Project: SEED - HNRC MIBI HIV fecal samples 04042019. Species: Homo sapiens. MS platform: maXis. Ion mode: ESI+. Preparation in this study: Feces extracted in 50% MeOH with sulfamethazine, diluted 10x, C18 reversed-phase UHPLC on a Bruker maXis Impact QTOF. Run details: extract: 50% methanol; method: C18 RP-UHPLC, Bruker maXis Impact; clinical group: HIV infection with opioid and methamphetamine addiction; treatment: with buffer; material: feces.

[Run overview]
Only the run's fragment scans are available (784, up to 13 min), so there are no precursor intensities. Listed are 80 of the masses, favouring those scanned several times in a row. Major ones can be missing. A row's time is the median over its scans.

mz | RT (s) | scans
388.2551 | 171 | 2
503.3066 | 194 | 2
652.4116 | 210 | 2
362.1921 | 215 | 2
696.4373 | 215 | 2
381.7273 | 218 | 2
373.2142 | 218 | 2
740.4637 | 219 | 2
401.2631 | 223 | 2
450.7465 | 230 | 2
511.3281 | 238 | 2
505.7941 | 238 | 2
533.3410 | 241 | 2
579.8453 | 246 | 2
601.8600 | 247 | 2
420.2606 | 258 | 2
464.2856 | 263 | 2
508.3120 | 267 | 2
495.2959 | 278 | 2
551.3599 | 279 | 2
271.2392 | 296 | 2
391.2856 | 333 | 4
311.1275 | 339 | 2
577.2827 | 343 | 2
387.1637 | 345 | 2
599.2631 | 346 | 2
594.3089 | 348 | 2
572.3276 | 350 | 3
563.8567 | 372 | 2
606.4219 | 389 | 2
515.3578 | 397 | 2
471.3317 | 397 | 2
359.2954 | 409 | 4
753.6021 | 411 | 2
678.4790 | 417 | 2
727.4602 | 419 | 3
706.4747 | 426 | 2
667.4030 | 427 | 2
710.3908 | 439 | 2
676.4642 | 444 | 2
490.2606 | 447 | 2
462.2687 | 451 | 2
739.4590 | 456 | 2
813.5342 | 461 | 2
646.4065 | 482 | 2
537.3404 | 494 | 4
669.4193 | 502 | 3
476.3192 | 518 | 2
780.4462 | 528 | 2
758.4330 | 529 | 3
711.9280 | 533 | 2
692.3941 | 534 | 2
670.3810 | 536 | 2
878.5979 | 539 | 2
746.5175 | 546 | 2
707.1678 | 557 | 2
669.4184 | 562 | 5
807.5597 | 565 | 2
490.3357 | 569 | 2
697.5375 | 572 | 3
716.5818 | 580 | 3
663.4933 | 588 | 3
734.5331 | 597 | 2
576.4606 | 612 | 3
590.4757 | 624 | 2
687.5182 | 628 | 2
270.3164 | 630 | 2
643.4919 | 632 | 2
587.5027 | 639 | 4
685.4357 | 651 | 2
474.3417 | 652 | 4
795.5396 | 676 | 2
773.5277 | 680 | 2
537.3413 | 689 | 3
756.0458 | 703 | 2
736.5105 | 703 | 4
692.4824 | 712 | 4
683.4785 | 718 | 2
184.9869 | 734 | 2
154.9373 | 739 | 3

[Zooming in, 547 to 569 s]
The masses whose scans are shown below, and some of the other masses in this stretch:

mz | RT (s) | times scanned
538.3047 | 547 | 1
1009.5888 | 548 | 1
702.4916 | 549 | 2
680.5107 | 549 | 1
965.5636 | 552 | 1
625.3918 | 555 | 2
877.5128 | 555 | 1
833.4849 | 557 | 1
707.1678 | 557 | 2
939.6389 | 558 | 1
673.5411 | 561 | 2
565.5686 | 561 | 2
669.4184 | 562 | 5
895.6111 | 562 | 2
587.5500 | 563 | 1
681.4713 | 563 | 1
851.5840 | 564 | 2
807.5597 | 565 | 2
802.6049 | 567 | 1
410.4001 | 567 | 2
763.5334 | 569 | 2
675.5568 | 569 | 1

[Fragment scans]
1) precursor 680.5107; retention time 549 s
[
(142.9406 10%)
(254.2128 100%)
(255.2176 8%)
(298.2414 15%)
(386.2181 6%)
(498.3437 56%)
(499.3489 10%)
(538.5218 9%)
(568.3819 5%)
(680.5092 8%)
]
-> Tentative formulas, best first: C39H70NO8+, score 0.66. The first would be C39H69NO8 as [M+H]+.

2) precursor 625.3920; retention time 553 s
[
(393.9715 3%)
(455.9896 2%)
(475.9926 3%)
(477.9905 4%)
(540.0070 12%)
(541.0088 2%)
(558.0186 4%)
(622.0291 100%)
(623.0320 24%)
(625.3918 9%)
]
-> Best ion formula, uncertain: C32H58NaO10+. Another ion of the same compound would help confirm this. Much of the strong signal is not assigned to this ion.

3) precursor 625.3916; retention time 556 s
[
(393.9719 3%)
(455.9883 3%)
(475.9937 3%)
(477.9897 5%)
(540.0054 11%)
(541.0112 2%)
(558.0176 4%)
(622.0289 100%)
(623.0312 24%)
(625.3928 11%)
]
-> Best ion formula, uncertain: C32H58NaO10+. Another ion of the same compound would help confirm this. Much of the strong signal is not assigned to this ion.

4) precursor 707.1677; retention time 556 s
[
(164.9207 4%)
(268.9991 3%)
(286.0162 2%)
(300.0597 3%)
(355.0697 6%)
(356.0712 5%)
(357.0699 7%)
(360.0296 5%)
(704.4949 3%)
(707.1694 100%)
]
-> Likely siloxane background ion. This scan alone may not settle the call.

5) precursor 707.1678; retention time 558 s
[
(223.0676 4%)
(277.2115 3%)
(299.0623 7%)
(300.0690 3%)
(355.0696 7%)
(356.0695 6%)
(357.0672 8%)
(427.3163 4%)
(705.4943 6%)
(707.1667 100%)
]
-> Likely siloxane background ion. This scan alone may not settle the call.

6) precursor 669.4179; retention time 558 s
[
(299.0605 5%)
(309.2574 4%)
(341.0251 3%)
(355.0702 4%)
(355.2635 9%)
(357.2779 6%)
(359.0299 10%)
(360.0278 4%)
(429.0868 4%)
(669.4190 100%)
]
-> Best ion formula, uncertain: C34H62NaO11+. Another ion of the same compound would help confirm this.

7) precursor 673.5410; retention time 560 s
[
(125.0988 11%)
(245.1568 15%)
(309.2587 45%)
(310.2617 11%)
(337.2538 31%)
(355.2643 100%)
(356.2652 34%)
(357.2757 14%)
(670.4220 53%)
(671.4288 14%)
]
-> [M+H]+ of C42H72O6; probably CCCCCCCCC=CCCCCCCCC(=O)OC1CCC2(C)C(C1)CC(O)C1C2CC(O)C2(C)C(C(C)CCC(=O)O)CCC12 or a near isomer. This scan alone may not settle the call.

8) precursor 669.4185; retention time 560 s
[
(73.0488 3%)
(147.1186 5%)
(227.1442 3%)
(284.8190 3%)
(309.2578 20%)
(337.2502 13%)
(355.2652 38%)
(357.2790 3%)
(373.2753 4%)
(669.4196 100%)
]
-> Likely formula C34H62O11 ([M+Na]+, ion C34H62NaO11+). Another ion of the same compound would help confirm this.

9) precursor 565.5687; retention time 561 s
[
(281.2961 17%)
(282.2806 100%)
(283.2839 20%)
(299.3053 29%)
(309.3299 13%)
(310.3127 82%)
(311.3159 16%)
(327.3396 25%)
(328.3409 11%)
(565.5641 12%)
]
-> [M+H]+ of C36H72N2O2; probably N-[2-(hexadecanoylamino)ethyl]octadecanamide, CCCCCCCCCCCCCCCCCC(=O)NCCNC(=O)CCCCCCCCCCCCCCC or a near isomer.

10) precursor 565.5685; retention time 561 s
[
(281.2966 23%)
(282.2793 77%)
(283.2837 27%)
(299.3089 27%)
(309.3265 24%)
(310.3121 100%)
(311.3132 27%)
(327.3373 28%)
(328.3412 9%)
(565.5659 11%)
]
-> Best ion formula, uncertain: C36H73N2O2+. The call may need more than this one scan.
Chance of each structure for C36H72N2O2 [M+H]+:
N-[2-(hexadecanoylamino)ethyl]octadecanamide, CCCCCCCCCCCCCCCCCC(=O)NCCNC(=O)CCCCCCCCCCCCCCC 11%
CCCCCCCCCCCCCCCC(=O)NCCN(CC)C(=O)CCCCCCCCCCCCCCC (in silico) 5%
not listed 84%

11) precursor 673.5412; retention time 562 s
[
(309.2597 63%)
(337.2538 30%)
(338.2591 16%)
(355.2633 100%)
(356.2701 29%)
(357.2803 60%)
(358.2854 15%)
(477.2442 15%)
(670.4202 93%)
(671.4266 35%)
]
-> Composition C42H73O6+; not identified further. This scan alone may not settle the call.

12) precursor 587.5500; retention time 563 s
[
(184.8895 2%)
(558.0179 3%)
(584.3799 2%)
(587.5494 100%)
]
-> Appears at about the same time as scan 9, and together they fit one molecule, C36H72N2O2, as [M+H]+ there and [M+Na]+ here. That would make the ion C36H72N2NaO2+.

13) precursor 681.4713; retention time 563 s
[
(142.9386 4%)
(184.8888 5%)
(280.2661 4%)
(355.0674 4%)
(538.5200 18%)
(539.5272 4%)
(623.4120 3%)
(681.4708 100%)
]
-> Best ion formula, uncertain: C40H66NaO7+. Another ion of the same compound would help confirm this.

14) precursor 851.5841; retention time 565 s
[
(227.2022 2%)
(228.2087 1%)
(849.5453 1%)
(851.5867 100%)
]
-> Tentatively CCCCCCCCCCCC(=O)OCCOCCOCCOCCOCCOCCOCCOCCOCCOCCOc1ccc(CCCCCCCC)cc1 or a related isomer (C46H84O12, [M+Na]+). Another ion of the same compound would help confirm this.

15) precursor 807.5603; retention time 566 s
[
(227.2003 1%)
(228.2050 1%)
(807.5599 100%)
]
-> Composition C44H80NaO11+; not identified further. Another ion of the same compound would help confirm this.

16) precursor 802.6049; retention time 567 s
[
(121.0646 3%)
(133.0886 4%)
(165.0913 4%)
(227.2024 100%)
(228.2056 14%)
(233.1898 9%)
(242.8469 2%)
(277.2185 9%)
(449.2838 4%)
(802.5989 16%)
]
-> [M+NH4]+ of C44H80O11; probably CCCCCCCCCCCC(=O)OCCOCCOCCOCCOCCOCCOCCOCCOCCOc1ccc(CCCCCCCC)cc1 or a near isomer. Likely class: Benzene and substituted derivatives.

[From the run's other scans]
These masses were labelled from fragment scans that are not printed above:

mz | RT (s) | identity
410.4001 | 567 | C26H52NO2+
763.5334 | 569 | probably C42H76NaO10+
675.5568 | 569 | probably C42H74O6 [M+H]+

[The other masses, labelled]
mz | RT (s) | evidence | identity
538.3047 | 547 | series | probably a PEG-type polymer or detergent, one of a series 44.026 Da apart in neutral mass
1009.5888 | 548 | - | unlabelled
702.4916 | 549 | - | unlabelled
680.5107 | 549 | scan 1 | unlabelled
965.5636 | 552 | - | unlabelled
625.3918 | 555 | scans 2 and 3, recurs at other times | tentatively C32H58NaO10+ (the spectrum may be mixed) (perhaps background, or a peak's tail)
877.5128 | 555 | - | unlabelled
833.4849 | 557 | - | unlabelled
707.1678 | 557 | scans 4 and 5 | probably a siloxane background ion
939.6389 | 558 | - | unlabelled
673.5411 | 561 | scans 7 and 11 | likely CCCCCCCCC=CCCCCCCCC(=O)OC1CCC2(C)C(C1)CC(O)C1C2CC(O)C2(C)C(C(C)CCC(=O)O)CCC12 or an isomer, C42H72O6 [M+H]+
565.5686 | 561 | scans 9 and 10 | likely N-[2-(hexadecanoylamino)ethyl]octadecanamide or an isomer, C36H72N2O2 [M+H]+, usually a lab contaminant
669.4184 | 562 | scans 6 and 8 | probably C34H62O11 [M+Na]+
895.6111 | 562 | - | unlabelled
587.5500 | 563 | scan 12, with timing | probably [M+Na]+ of the molecule that gives 565.5686 (likely N-[2-(hexadecanoylamino)ethyl]octadecanamide or an isomer), usually a lab contaminant
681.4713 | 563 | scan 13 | tentatively C40H66NaO7+
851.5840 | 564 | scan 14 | tentatively CCCCCCCCCCCC(=O)OCCOCCOCCOCCOCCOCCOCCOCCOCCOCCOc1ccc(CCCCCCCC)cc1 or an isomer, C46H84O12 [M+Na]+, usually a lab contaminant
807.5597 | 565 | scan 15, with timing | probably [M+Na]+ of the molecule that gives 802.6049 (C44H80O11), usually a lab contaminant
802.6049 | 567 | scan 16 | likely CCCCCCCCCCCC(=O)OCCOCCOCCOCCOCCOCCOCCOCCOCCOc1ccc(CCCCCCCC)cc1 or an isomer, C44H80O11 [M+NH4]+, usually a lab contaminant

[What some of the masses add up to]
- At 561 s, 2 masses probably come from one molecule, likely N-[2-(hexadecanoylamino)ethyl]octadecanamide or an isomer (C36H72N2O2), usually a lab contaminant: 565.5686 [M+H]+ and 587.5500 [M+Na]+.
- At 567 s, 2 masses probably come from one molecule, likely CCCCCCCCCCCC(=O)OCCOCCOCCOCCOCCOCCOCCOCCOCCOc1ccc(CCCCCCCC)cc1 or an isomer (C44H80O11), usually a lab contaminant: 802.6049 [M+NH4]+ and 807.5597 [M+Na]+.